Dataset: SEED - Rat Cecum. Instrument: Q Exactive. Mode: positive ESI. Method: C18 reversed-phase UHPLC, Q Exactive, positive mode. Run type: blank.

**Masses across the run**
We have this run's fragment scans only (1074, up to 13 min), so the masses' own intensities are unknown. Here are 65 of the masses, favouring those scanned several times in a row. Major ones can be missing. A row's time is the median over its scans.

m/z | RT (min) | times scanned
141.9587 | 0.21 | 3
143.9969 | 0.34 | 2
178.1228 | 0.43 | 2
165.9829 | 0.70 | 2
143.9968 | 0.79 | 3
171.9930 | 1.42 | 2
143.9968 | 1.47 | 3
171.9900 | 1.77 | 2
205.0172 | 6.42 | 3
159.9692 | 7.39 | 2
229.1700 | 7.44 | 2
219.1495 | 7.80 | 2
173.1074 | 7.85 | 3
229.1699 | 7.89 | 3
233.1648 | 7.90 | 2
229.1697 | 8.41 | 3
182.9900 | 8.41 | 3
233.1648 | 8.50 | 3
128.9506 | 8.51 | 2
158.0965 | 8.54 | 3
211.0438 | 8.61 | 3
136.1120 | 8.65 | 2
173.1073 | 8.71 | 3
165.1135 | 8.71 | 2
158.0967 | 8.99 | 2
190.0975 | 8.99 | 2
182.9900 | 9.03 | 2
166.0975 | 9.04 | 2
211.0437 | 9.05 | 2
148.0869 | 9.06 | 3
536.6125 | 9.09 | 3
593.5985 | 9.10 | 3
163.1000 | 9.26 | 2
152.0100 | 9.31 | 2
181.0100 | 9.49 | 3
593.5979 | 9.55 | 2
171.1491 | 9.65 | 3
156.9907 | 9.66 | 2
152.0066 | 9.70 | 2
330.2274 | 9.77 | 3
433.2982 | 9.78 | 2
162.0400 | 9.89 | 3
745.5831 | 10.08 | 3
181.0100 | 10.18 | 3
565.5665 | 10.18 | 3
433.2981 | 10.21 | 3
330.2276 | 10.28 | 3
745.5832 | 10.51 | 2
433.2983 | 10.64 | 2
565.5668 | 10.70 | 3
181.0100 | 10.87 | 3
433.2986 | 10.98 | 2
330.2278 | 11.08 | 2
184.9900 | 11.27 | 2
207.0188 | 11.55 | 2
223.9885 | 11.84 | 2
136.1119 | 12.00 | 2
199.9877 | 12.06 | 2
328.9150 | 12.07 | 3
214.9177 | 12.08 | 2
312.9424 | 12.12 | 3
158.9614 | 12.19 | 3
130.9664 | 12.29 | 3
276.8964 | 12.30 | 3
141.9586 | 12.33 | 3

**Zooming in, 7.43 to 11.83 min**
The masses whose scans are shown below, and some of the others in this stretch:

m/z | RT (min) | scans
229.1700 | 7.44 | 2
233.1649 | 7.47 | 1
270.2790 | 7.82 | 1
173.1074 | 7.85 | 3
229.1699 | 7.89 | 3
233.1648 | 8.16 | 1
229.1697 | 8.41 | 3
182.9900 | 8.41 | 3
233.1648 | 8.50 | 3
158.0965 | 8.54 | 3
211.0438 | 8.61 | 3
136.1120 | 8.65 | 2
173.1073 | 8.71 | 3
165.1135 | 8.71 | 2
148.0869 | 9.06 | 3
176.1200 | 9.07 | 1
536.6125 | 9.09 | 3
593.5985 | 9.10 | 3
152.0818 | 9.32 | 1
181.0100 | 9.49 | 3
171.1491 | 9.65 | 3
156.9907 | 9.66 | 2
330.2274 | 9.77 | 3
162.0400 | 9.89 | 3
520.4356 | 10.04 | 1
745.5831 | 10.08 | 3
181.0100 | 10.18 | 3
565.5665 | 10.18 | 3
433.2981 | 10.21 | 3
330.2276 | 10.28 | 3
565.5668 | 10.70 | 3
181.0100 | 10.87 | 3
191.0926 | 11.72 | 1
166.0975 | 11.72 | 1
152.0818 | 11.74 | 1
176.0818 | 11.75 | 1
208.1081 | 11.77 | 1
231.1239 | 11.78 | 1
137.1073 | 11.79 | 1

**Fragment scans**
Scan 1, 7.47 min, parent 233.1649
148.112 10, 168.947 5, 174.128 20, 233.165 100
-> Ion formula C14H21N2O+; adduct and structure open.
Peaks:
  148.112 C10H14N+ (loss of C4H7NO)
  174.128 C12H16N+ (loss of C2H5NO)
  233.165 C14H21N2O+ (precursor)

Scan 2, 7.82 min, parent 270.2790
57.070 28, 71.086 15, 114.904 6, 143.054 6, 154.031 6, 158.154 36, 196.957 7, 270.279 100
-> Likely formula C17H35NO ([M+H]+, ion C17H36NO+).
Possible structures for C17H35NO [M+H]+ (probability):
  N,N-bis(2-ethylhexyl)formamide, CCCCC(CC)CN(C=O)CC(CC)CCCC (28%)
  N,N-dioctylformamide, CCCCCCCCN(C=O)CCCCCCCC (6%)
  N-octylnonanamide, CCCCCCCCNC(=O)CCCCCCCC (4%)
  none of these (62%)
Peaks:
  57.070 C4H9+
  71.086 C5H11+ (loss of C12H25NO)
  158.154 C9H20NO+ (loss of C8H16)
  270.279 C17H36NO+ (precursor)

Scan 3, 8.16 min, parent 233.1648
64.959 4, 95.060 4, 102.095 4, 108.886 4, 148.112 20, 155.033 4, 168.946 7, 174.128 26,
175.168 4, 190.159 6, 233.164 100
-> Ion formula C14H21N2O+; adduct and structure open.
Possible structures for C14H20N2O [M+H]+ (probability):
  N-(1-benzylpiperidin-4-yl)acetamide, CC(=O)NC1CCN(Cc2ccccc2)CC1 (6%)
  N-[(4-phenylpiperidin-4-yl)methyl]acetamide, CC(=O)NCC1(c2ccccc2)CCNCC1 (5%)
  none of these (89%)
Peaks:
  95.060 C5H7N2+ (loss of C9H14O)
  148.112 C10H14N+ (loss of C4H7NO)
  174.128 C12H16N+ (loss of C2H5NO)
  190.159 C13H20N+ (loss of HNCO)
  233.164 C14H21N2O+ (precursor)

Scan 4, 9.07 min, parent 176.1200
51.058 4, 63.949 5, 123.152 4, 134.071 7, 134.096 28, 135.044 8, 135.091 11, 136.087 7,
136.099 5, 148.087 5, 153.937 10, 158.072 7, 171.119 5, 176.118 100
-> Ion formula C10H14N3+; adduct and structure open.
Peaks:
  134.071 C7H8N3+ (loss of C3H6)
  134.096 C9H12N+ (loss of CH2N2)
  135.091 C8H11N2+ (loss of C2H3N)
  136.087 C7H10N3+ (loss of C3H4)
  136.099 C8H12N2+•
  148.087 C8H10N3+ (loss of C2H4)
  176.118 C10H14N3+ (precursor)

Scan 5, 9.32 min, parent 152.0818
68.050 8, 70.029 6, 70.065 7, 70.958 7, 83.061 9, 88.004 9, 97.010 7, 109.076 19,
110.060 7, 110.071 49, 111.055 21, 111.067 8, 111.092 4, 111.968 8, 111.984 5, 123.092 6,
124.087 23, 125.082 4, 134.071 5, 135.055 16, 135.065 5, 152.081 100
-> Ion formula C7H10N3O+; adduct and structure open.
Peaks:
  68.050 C4H6N+ (loss of C3H4N2O)
  70.029 C3H4NO+ (loss of C4H6N2)
  70.065 C4H8N+ (loss of C3H2N2O)
  83.061 C4H7N2+ (loss of C3H3NO)
  109.076 C6H9N2+ (loss of HNCO)
  110.060 C6H8NO+ (loss of CH2N2)
  110.071 C5H8N3+ (loss of C2H2O)
  111.055 C5H7N2O+ (loss of C2H3N)
  124.087 C6H10N3+ (loss of CO)
  134.071 C7H8N3+ (loss of H2O)
  135.055 C7H7N2O+ (loss of NH3)
  152.081 C7H10N3O+ (precursor)

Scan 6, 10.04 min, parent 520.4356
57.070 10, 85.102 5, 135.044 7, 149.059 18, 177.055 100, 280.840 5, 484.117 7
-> Likely formula C32H54O4 ([M+NH4]+, ion C32H58NO4+).
Peaks:
  57.070 C4H9+
  85.102 C6H13+
  135.044 C8H7O2+
  149.059 C9H9O2+
  177.055 C10H9O3+

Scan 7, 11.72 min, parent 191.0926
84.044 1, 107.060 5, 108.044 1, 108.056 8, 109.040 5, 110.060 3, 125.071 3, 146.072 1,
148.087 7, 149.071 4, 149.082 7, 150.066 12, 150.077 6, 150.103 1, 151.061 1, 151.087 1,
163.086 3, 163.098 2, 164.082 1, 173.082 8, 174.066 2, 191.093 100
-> Ion formula C9H11N4O+; adduct and structure open.
Peaks:
  84.044 C4H6NO+ (loss of C5H5N3)
  107.060 C6H7N2+ (loss of C3H4N2O)
  108.044 C6H6NO+ (loss of C3H5N3)
  108.056 C5H6N3+ (loss of C4H5NO)
  109.040 C5H5N2O+ (loss of C4H6N2)
  110.060 C6H8NO+ (loss of C3H3N3)
  125.071 C6H9N2O+ (loss of C3H2N2)
  146.072 C8H8N3+ (loss of CH3NO)
  148.087 C8H10N3+ (loss of HNCO)
  149.071 C8H9N2O+ (loss of CH2N2)
  149.082 C7H9N4+ (loss of C2H2O)
  150.066 C7H8N3O+ (loss of C2H3N)
  151.061 C6H7N4O+ (loss of C3H4)
  151.087 C8H11N2O+ (loss of CN2)
  163.098 C8H11N4+ (loss of CO)
  164.082 C8H10N3O+ (loss of HCN)
  173.082 C9H9N4+ (loss of H2O)
  174.066 C9H8N3O+ (loss of NH3)
  191.093 C9H11N4O+ (precursor)

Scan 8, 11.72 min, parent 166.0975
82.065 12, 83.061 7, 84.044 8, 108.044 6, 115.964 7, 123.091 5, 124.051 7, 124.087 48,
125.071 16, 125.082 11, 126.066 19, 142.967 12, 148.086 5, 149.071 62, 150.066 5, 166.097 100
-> Ion formula C8H12N3O+; adduct and structure open.
Peaks:
  82.065 C5H8N+ (loss of C3H4N2O)
  83.061 C4H7N2+ (loss of C4H5NO)
  84.044 C4H6NO+ (loss of C4H6N2)
  108.044 C6H6NO+ (loss of C2H6N2)
  123.091 C7H11N2+ (loss of HNCO)
  124.051 C5H6N3O+ (loss of C3H6)
  124.087 C6H10N3+ (loss of C2H2O)
  125.071 C6H9N2O+ (loss of C2H3N)
  126.066 C5H8N3O+ (loss of C3H4)
  148.086 C8H10N3+ (loss of H2O)
  149.071 C8H9N2O+ (loss of NH3)
  150.066 C7H8N3O+ (loss of CH4)
  166.097 C8H12N3O+ (precursor)

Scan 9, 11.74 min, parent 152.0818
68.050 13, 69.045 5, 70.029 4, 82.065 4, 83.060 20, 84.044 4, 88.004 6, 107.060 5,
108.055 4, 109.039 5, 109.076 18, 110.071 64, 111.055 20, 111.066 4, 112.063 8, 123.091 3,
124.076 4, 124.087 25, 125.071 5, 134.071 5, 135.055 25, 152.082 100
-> Ion formula C7H10N3O+; adduct and structure open.
Peaks:
  68.050 C4H6N+ (loss of C3H4N2O)
  69.045 C3H5N2+ (loss of C4H5NO)
  70.029 C3H4NO+ (loss of C4H6N2)
  82.065 C5H8N+ (loss of C2H2N2O)
  83.060 C4H7N2+ (loss of C3H3NO)
  84.044 C4H6NO+ (loss of C3H4N2)
  107.060 C6H7N2+ (loss of CH3NO)
  108.055 C5H6N3+ (loss of C2H4O)
  109.039 C5H5N2O+ (loss of C2H5N)
  109.076 C6H9N2+ (loss of HNCO)
  110.071 C5H8N3+ (loss of C2H2O)
  111.055 C5H7N2O+ (loss of C2H3N)
  124.087 C6H10N3+ (loss of CO)
  125.071 C6H9N2O+ (loss of HCN)
  134.071 C7H8N3+ (loss of H2O)
  135.055 C7H7N2O+ (loss of NH3)
  152.082 C7H10N3O+ (precursor)

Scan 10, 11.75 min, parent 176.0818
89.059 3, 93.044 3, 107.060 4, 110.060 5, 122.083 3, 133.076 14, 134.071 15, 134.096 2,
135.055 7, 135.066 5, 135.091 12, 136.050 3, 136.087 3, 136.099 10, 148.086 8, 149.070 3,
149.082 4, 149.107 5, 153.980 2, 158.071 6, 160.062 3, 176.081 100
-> Ion formula C9H10N3O+; adduct and structure open.
Peaks:
  93.044 C5H5N2+ (loss of C4H5NO)
  107.060 C6H7N2+ (loss of C3H3NO)
  110.060 C6H8NO+ (loss of C3H2N2)
  122.083 C7H10N2+•
  133.076 C8H9N2+ (loss of HNCO)
  134.071 C7H8N3+ (loss of C2H2O)
  135.055 C7H7N2O+ (loss of C2H3N)
  136.050 C6H6N3O+ (loss of C3H4)
  148.086 C8H10N3+ (loss of CO)
  149.070 C8H9N2O+ (loss of HCN)
  158.071 C9H8N3+ (loss of H2O)
  176.081 C9H10N3O+ (precursor)

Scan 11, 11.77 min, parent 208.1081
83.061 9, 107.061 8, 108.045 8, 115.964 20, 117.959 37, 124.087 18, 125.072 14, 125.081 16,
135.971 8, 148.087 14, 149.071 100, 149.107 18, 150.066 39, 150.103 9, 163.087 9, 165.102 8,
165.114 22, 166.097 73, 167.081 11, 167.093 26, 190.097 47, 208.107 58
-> Likely formula C10H13N3O2 ([M+H]+, ion C10H14N3O2+).
Peaks:
  83.061 C4H7N2+ (loss of C6H7NO2)
  107.061 C6H7N2+ (loss of C4H7NO2)
  108.045 C6H6NO+ (loss of C4H8N2O)
  124.087 C6H10N3+ (loss of C4H4O2)
  148.087 C8H10N3+ (loss of C2H4O2)
  149.071 C8H9N2O+ (loss of C2H5NO)
  149.107 C9H13N2+ (loss of CHNO2)
  150.066 C7H8N3O+ (loss of C3H6O)
  150.103 C8H12N3+ (loss of C2H2O2)
  163.087 C9H11N2O+ (loss of CH3NO)
  165.102 C9H13N2O+ (loss of HNCO)
  166.097 C8H12N3O+ (loss of C2H2O)
  167.081 C8H11N2O2+ (loss of C2H3N)
  167.093 C9H13NO2+•
  190.097 C10H12N3O+ (loss of H2O)
  208.107 C10H14N3O2+ (precursor)

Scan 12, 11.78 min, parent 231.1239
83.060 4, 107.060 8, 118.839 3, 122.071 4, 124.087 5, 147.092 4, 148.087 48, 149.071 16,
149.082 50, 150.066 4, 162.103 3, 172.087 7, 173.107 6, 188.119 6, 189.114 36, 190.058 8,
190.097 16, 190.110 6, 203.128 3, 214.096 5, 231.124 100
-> Ion formula C12H15N4O+; adduct and structure open.
Peaks:
  83.060 C4H7N2+ (loss of C8H8N2O)
  107.060 C6H7N2+ (loss of C6H8N2O)
  122.071 C6H8N3+ (loss of C6H7NO)
  124.087 C6H10N3+ (loss of C6H5NO)
  147.092 C9H11N2+ (loss of C3H4N2O)
  148.087 C8H10N3+ (loss of C4H5NO)
  149.071 C8H9N2O+ (loss of C4H6N2)
  149.082 C7H9N4+ (loss of C5H6O)
  150.066 C7H8N3O+ (loss of C5H7N)
  162.103 C9H12N3+ (loss of C3H3NO)
  172.087 C10H10N3+ (loss of C2H5NO)
  173.107 C11H13N2+ (loss of CH2N2O)
  188.119 C11H14N3+ (loss of HNCO)
  189.114 C10H13N4+ (loss of C2H2O)
  190.097 C10H12N3O+ (loss of C2H3N)
  190.110 C11H14N2O+•
  203.128 C11H15N4+ (loss of CO)
  231.124 C12H15N4O+ (precursor)

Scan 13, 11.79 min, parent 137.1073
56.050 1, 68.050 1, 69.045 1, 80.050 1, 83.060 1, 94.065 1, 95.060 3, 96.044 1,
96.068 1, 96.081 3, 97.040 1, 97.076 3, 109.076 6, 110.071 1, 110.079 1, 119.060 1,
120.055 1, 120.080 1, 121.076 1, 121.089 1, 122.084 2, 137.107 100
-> Ion formula C8H13N2+; adduct and structure open. Class: Diazines.
Peaks:
  56.050 C3H6N+ (loss of C5H7N)
  68.050 C4H6N+ (loss of C4H7N)
  69.045 C3H5N2+ (loss of C5H8)
  80.050 C5H6N+ (loss of C3H7N)
  83.060 C4H7N2+ (loss of C4H6)
  94.065 C6H8N+ (loss of C2H5N)
  95.060 C5H7N2+ (loss of C3H6)
  96.081 C6H10N+ (loss of C2H3N)
  97.076 C5H9N2+ (loss of C3H4)
  109.076 C6H9N2+ (loss of C2H4)
  120.080 C8H10N+ (loss of NH3)
  121.076 C7H9N2+ (loss of CH4)
  121.089 C8H11N+•
  122.084 C7H10N2+•
  137.107 C8H13N2+ (precursor)

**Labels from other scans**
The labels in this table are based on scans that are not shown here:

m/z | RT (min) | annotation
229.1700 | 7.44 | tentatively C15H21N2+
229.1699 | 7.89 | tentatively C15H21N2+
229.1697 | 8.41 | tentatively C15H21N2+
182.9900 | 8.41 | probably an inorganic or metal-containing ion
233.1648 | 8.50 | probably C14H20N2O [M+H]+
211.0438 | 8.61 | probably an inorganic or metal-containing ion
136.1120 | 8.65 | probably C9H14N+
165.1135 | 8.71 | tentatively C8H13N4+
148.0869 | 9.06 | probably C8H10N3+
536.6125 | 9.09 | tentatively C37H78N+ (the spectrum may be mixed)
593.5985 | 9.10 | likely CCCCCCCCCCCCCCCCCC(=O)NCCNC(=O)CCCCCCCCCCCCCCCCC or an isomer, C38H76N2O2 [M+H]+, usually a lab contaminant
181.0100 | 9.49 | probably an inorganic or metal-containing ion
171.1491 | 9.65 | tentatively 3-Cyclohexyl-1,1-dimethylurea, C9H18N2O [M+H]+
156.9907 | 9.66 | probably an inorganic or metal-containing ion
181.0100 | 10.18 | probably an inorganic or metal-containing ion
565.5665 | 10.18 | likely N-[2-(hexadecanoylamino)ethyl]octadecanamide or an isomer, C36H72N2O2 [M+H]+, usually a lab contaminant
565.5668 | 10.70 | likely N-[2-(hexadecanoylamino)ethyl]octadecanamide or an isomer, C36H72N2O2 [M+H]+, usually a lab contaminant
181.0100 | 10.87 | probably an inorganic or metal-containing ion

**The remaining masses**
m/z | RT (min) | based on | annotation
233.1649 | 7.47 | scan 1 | C14H21N2O+
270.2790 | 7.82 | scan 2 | probably C17H35NO [M+H]+
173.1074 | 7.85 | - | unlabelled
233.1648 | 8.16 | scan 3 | C14H21N2O+
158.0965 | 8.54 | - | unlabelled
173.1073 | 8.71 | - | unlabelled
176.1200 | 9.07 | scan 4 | C10H14N3+
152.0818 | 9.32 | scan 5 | C7H10N3O+
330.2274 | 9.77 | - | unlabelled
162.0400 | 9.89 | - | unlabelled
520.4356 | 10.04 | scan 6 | probably C32H54O4 [M+NH4]+
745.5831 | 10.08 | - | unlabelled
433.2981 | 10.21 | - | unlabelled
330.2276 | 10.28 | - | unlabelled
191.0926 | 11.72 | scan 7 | C9H11N4O+
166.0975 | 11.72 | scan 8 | C8H12N3O+
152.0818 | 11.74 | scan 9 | C7H10N3O+
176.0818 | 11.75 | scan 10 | C9H10N3O+
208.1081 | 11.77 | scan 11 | probably C10H13N3O2 [M+H]+
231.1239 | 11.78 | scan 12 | C12H15N4O+
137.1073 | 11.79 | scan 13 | C8H13N2+